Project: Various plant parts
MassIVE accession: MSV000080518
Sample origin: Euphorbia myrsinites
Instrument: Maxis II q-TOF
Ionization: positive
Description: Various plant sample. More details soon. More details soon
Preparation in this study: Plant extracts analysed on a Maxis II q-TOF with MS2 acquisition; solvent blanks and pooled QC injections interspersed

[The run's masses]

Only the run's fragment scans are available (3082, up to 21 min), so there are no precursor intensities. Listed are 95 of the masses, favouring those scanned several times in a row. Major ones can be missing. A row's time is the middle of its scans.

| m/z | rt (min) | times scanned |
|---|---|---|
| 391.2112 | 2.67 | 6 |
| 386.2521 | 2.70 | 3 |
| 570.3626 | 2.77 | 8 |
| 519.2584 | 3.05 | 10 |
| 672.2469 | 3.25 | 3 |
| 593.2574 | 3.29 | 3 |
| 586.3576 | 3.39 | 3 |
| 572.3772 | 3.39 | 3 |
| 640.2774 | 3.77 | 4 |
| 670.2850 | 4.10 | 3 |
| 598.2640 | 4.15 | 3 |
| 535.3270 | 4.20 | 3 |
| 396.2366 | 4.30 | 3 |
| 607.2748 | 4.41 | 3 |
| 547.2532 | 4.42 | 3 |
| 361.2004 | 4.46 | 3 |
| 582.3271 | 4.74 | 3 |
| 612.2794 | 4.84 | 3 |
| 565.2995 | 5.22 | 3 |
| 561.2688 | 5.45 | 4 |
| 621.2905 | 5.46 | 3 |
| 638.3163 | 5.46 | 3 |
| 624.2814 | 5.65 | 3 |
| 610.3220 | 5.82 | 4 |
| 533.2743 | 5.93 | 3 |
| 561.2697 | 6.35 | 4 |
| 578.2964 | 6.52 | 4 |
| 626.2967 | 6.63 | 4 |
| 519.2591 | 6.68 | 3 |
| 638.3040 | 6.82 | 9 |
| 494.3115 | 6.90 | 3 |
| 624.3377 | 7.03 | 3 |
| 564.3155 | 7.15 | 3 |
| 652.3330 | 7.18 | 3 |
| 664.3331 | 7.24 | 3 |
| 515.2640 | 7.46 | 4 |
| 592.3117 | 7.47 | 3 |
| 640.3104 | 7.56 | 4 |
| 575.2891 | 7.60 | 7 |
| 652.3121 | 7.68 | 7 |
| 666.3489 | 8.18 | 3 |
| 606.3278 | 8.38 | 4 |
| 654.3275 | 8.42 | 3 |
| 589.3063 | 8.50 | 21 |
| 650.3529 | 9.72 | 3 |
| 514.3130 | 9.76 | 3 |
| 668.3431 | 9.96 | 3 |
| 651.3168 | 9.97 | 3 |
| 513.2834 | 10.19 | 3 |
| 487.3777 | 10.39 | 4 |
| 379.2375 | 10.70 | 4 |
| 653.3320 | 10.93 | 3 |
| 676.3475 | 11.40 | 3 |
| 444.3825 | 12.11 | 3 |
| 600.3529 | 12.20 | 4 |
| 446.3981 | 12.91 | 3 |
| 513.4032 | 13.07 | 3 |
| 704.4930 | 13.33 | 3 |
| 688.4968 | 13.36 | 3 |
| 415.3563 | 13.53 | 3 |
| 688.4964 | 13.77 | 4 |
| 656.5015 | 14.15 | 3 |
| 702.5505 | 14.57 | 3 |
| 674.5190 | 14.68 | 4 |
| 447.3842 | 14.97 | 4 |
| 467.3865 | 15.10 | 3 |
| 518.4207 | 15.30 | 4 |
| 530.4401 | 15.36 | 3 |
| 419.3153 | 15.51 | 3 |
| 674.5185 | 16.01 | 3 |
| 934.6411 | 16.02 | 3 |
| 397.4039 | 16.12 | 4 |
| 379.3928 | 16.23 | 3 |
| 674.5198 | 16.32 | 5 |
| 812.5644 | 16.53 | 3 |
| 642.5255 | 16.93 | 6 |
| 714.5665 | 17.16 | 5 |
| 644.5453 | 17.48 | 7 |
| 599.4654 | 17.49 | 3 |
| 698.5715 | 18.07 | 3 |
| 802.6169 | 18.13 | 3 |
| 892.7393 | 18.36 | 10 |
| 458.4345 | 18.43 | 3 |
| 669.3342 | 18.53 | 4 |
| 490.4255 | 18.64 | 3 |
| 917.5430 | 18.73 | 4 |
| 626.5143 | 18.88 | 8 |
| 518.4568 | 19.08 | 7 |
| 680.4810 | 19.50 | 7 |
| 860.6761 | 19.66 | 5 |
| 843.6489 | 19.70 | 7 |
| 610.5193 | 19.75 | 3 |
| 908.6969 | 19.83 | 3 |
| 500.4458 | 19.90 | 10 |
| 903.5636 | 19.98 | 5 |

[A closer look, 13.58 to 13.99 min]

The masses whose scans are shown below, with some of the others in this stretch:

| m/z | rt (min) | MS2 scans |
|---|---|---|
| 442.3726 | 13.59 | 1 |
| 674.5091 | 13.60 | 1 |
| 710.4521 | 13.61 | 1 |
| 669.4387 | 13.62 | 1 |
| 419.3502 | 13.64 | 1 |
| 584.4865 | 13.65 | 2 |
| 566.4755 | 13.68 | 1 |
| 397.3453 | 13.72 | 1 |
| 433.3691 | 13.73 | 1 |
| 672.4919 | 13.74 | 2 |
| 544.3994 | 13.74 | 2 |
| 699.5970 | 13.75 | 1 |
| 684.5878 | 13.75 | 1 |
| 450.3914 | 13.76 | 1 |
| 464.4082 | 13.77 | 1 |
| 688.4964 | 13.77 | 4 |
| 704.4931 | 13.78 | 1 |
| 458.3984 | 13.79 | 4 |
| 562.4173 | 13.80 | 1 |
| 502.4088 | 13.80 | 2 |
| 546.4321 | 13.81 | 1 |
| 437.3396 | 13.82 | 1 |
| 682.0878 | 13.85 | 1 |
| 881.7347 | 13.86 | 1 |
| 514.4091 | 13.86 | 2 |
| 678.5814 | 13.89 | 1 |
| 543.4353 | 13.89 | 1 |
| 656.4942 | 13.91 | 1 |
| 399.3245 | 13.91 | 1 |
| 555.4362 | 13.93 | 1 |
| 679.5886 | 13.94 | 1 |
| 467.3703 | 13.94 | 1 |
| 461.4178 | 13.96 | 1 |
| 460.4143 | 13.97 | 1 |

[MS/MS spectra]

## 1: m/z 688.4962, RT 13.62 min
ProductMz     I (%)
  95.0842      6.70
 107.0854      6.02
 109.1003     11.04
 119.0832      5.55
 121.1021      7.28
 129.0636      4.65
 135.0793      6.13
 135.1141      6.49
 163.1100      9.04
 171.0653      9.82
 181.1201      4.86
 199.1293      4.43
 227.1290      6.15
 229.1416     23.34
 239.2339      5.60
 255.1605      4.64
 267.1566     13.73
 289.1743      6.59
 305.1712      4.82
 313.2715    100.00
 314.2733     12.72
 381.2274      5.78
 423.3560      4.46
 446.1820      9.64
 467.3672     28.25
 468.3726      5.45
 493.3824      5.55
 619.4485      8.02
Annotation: Ion C37H70NO10+, likely [M+NH4]+ of C37H66O10; structure open. A better scan would help confirm this.
Annotated peaks: 313.2715 C19H37O3+ | 267.1566 C15H23O4+ | 229.1416 C12H21O4+ | 171.0653 C8H11O4+ | 163.1100 C11H15O+ | 135.0793 C9H11O+ | 109.1003 C8H13+ | 107.0854 C8H11+ | 95.0842 C7H11+

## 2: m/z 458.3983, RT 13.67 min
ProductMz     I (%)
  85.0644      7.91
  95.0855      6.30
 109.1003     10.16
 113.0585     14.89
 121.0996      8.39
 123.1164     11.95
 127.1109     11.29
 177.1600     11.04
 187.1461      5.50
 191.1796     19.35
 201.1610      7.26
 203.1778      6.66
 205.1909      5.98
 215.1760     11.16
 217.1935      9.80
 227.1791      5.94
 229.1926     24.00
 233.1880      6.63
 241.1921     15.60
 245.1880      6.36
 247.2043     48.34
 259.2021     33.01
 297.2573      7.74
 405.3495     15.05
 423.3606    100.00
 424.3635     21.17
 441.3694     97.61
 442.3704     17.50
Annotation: Ion formula C30H52NO2+; adduct and structure open.
Annotated peaks: 441.3694 C30H49O2+ (loss of NH3) | 423.3606 C30H47O+ (loss of H2O + NH3) | 405.3495 C30H45+ (loss of 2 H2O + NH3) | 297.2573 C22H33+ | 247.2043 C17H27O+ | 245.1880 C17H25O+ | 233.1880 C16H25O+ | 229.1926 C17H25+ | 227.1791 C17H23+ | 217.1935 C16H25+ | 203.1778 C15H23+ | 191.1796 C14H23+ | 127.1109 C8H15O+ | 123.1164 C9H15+ | 113.0585 C6H9O2+ | 109.1003 C8H13+ | 95.0855 C7H11+ | 85.0644 C5H9O+

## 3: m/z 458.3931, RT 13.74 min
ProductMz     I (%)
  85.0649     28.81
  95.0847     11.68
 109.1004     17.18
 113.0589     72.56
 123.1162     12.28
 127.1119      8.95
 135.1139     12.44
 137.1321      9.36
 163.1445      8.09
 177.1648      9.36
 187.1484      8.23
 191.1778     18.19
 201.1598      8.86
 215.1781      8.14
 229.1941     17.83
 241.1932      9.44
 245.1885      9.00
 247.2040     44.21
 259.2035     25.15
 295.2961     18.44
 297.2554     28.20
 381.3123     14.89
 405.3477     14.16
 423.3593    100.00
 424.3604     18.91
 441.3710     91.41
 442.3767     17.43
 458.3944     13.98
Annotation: Small ions: 137.1321 C10H17+, 127.1119 C8H15O+, 123.1162 C9H15+, 109.1004 C8H13+, 95.0847 C7H11+, 85.0649 C5H9O+.

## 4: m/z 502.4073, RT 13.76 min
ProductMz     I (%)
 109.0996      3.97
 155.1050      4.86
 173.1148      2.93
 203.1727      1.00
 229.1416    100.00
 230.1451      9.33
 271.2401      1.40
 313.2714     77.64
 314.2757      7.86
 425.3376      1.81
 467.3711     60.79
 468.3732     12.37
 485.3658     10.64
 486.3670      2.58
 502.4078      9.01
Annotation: Ion formula probably C28H56NO6+.
Annotated peaks: 502.4078 precursor | 467.3711 C28H51O5+ (loss of H2O + NH3) | 313.2714 C19H37O3+ | 229.1416 C12H21O4+ | 155.1050 C9H15O2+

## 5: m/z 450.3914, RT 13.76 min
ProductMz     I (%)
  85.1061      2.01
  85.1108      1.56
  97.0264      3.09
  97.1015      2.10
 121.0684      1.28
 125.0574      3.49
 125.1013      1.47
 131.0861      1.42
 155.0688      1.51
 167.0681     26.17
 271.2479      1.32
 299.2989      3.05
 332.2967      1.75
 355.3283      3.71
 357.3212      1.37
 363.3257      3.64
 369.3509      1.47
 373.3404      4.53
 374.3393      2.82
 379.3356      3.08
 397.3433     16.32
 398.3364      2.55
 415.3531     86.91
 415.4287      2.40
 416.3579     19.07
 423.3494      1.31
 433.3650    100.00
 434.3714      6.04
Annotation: Ion C28H52NO3+, likely [M+NH4]+ of C28H48O3; structure open.
Annotated peaks: 433.3650 C28H49O3+ (loss of NH3) | 415.3531 C28H47O2+ (loss of H2O + NH3) | 397.3433 C28H45O+ (loss of 2 H2O + NH3)

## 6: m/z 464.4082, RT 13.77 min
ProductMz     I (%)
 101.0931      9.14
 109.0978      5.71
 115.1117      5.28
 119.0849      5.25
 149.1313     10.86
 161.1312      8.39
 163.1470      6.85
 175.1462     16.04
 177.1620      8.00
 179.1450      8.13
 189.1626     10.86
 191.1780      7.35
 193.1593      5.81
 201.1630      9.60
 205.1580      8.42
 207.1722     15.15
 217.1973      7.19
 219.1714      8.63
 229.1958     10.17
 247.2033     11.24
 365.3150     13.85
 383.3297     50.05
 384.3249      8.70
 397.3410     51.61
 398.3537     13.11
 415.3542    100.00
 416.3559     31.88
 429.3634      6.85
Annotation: Ion formula probably C29H54NO3+.
Structure candidates for C29H50O3 [M+NH4]+, most likely first: COCCC(C)(O)CCC(C)C1CCC2C3CC=C4CC(C)(O)CCC4(C)C3CCC12C: 29% | CC(CCC(C)(O)CCCO)C1CCC2C3CC=C4CC(C)(O)CCC4(C)C3CCC12C: 7% | COC1CCC2(C)C(CCC(=O)C2CCC2(C)C(=O)CCC2C(C)CCC(C)C(C)C)C1: 4% | not listed: 60%
Annotated peaks: 415.3542 C28H47O2+ | 398.3537 C28H46O+• | 384.3249 C26H42NO+ | 383.3297 C27H43O+ | 247.2033 C17H27O+ | 207.1722 C14H23O+ | 205.1580 C14H21O+ | 201.1630 C15H21+ | 191.1780 C14H23+ | 189.1626 C14H21+ | 177.1620 C13H21+ | 163.1470 C12H19+ | 119.0849 C9H11+ | 115.1117 C7H15O+

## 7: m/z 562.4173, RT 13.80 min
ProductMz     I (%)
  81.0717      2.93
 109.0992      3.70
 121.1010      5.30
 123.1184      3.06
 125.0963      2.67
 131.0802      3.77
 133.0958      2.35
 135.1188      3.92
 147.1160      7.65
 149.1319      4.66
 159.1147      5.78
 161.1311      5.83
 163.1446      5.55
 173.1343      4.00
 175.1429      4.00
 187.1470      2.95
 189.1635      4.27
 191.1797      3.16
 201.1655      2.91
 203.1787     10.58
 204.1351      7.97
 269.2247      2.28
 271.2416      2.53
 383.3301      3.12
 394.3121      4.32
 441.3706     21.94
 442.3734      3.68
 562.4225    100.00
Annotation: Small ions: 147.1160 C11H15+, 131.0802 C5H11N2O2+, 125.0963 C8H13O+.

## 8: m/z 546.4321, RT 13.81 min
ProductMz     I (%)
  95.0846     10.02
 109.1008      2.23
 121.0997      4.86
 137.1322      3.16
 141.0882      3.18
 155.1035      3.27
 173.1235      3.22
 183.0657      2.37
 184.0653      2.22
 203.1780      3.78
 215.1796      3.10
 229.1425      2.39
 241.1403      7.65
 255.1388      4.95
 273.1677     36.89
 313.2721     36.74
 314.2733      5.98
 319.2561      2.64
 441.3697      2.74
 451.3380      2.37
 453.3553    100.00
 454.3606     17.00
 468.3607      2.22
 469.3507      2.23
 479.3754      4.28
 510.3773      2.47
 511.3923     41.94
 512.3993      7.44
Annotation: Ion formula probably C30H60NO7+.
Annotated peaks: 453.3553 C27H49O5+ | 313.2721 C19H37O3+ | 273.1677 C14H25O5+ | 95.0846 C7H11+

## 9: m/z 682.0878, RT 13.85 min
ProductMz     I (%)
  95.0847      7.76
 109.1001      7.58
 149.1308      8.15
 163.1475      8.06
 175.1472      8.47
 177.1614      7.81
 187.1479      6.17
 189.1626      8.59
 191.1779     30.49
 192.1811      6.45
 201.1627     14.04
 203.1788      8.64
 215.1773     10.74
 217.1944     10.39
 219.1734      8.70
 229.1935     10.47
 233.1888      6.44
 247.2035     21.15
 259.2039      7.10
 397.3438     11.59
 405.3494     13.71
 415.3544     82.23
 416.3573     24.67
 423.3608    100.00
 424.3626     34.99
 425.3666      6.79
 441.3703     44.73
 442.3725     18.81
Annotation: Small ions: 163.1475 C12H19+, 109.1001 C8H13+, 95.0847 C7H11+.

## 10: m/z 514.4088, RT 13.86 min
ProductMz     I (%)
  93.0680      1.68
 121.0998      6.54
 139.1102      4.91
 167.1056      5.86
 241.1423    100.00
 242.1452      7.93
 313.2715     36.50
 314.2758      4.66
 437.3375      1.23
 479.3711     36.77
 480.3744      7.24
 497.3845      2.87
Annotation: Ion formula C29H56NO6+; adduct and structure open.
Annotated peaks: 479.3711 C29H51O5+ (loss of H2O + NH3) | 313.2715 C19H37O3+ | 241.1423 C13H21O4+ | 167.1056 C10H15O2+ | 139.1102 C9H15O+

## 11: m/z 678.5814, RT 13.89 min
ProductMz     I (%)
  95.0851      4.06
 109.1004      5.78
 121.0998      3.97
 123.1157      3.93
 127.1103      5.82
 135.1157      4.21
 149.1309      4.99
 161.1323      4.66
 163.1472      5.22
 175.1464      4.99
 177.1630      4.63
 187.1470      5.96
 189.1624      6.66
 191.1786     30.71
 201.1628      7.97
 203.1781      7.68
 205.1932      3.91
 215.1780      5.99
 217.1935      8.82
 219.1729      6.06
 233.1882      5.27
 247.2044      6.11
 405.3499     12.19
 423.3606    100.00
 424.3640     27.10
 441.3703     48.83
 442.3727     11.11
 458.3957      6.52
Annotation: Formula candidates: C45H76NO3+, score 0.71. The first would be C45H72O3 as [M+NH4]+. Assuming C45H76NO3+: peaks explained: 458.3957 C30H52NO2+, 441.3703 C30H49O2+, 423.3606 C30H47O+, 405.3499 C30H45+, 247.2044 C17H27O+, 233.1882 C16H25O+, 219.1729 C15H23O+, 217.1935 C16H25+, 215.1780 C16H23+, 203.1781 C15H23+, 201.1628 C15H21+, 191.1786 C14H23+, 189.1624 C14H21+, 187.1470 C14H19+, 177.1630 C13H21+, 175.1464 C13H19+, 163.1472 C12H19+, 135.1157 C10H15+, 127.1103 C8H15O+, 109.1004 C8H13+, 95.0851 C7H11+.

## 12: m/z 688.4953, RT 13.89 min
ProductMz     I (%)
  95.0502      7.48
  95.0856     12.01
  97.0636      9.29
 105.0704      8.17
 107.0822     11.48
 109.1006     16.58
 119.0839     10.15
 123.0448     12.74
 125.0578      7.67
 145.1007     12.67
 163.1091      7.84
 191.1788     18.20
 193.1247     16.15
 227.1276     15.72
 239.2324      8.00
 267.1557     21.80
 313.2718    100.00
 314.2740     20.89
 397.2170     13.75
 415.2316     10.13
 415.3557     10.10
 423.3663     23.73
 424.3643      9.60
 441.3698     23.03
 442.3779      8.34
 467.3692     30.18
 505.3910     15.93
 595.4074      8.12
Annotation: Ion formula probably C37H70NO10+. A better scan would help confirm this.
Annotated peaks: 467.3692 C28H51O5+ | 415.2316 C21H35O8+ | 313.2718 C19H37O3+ | 227.1276 C12H19O4+ | 191.1788 C14H23+ | 145.1007 C11H13+ | 109.1006 C8H13+ | 97.0636 C6H9O+ | 95.0856 C7H11+

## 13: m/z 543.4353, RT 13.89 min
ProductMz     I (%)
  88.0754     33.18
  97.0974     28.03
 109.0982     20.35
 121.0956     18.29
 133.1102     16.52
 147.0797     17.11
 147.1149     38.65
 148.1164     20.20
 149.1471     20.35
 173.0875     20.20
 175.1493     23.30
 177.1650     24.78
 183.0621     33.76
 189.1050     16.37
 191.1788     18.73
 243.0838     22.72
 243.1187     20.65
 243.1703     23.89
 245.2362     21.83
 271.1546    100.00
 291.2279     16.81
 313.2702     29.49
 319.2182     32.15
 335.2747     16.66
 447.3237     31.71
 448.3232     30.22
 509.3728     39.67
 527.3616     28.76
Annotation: Ion formula C30H59N2O6+; adduct and structure open. This ion alone may not settle the call.

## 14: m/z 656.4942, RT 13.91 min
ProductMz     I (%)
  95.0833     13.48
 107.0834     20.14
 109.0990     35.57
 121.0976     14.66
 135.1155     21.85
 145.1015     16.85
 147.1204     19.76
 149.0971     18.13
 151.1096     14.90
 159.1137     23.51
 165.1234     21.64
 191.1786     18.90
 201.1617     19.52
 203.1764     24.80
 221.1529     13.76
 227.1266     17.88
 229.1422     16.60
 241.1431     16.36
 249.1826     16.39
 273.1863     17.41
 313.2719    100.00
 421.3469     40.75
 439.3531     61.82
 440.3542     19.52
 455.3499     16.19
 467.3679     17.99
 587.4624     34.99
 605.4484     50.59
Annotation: Small ions: 135.1155 C10H15+.

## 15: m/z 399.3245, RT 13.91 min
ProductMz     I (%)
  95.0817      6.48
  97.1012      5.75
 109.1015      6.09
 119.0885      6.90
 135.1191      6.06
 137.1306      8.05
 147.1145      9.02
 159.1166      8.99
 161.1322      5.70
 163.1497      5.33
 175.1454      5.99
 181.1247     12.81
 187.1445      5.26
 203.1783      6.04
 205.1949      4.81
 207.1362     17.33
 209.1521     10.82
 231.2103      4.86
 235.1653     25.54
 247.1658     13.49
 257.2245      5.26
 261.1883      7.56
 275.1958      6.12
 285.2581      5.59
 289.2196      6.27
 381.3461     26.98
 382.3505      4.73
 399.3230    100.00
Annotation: Ion formula probably C27H43O2+.

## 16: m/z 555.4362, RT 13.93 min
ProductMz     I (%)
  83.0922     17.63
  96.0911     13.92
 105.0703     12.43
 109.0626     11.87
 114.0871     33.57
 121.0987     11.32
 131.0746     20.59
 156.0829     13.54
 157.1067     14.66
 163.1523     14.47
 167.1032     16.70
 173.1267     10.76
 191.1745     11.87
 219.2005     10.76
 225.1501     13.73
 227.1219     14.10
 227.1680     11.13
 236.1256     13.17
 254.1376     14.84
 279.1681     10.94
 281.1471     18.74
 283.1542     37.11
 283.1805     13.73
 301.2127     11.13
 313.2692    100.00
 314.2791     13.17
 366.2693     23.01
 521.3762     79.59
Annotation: Ion formula C31H59N2O6+; adduct and structure open. This ion alone may not settle the call.

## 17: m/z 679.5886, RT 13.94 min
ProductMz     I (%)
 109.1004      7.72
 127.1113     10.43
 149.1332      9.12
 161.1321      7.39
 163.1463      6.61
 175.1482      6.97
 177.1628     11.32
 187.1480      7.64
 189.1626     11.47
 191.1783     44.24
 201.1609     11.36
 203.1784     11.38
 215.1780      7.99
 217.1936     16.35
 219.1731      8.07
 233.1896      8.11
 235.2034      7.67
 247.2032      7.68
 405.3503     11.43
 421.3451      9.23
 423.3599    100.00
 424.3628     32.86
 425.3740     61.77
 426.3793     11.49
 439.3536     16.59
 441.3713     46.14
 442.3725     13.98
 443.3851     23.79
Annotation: Small ions: 109.1004 C8H13+.

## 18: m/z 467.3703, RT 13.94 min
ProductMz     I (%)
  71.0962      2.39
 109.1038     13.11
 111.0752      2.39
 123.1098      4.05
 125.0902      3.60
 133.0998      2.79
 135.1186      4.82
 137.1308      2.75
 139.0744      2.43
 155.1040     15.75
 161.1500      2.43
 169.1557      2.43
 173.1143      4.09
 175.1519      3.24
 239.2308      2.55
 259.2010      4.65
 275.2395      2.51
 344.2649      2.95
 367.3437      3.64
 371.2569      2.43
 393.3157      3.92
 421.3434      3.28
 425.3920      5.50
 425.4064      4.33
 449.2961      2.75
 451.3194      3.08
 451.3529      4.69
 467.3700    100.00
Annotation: Not annotated.

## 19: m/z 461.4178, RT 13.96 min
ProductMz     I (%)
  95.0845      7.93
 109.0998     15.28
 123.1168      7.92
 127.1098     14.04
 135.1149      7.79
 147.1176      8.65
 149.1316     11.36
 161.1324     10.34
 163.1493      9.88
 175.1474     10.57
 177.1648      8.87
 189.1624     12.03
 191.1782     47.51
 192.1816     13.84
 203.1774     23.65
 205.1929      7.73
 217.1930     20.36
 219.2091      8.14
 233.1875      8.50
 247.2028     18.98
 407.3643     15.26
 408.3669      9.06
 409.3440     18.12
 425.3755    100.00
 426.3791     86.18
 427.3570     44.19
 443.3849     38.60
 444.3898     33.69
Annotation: Precursor loses NH3 to 444.3898, H2O + NH3 to 426.3791. Small ions: 123.1168 C9H15+, 109.0998 C8H13+, 95.0845 C7H11+.

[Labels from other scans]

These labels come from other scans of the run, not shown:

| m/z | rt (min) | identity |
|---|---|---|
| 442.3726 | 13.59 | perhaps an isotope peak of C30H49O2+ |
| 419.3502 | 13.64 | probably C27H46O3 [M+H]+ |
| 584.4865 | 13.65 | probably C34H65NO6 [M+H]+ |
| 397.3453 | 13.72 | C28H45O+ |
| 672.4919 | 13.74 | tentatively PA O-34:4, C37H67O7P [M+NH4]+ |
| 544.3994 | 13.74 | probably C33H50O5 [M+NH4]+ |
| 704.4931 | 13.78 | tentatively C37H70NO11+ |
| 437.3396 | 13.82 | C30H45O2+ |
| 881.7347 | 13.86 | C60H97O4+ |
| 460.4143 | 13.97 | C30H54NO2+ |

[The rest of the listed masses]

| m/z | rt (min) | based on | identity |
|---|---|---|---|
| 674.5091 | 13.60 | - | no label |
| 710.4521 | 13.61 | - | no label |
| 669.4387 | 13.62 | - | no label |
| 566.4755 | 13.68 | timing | probably [M+H-H2O]+ of the molecule that gives 584.4865 (C34H65NO6) |
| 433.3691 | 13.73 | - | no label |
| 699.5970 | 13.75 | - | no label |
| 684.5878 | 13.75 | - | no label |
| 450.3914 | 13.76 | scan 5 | probably C28H48O3 [M+NH4]+ |
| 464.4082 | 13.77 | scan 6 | tentatively C29H54NO3+ |
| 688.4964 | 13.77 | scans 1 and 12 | probably C37H66O10 [M+NH4]+ |
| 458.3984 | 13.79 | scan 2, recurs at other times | C30H52NO2+ (perhaps background, or a peak's tail) |
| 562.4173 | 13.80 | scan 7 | no label |
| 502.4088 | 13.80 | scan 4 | tentatively C28H56NO6+ |
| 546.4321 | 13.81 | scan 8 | tentatively C30H60NO7+ |
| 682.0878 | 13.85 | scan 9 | no label |
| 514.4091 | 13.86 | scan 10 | C29H56NO6+ |
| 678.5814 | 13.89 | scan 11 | no label |
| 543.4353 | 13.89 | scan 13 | probably C30H59N2O6+ |
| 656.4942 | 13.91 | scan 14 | no label |
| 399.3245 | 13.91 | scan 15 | tentatively C27H43O2+ |
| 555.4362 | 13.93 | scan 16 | probably C31H59N2O6+ |
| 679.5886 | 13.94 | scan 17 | no label |
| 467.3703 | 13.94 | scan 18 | no label |
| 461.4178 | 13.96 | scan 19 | no label |

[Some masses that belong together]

- At 13.65 min, 2 masses probably come from one molecule, C34H65NO6: 584.4865 [M+H]+ and 566.4755 [M+H-H2O]+.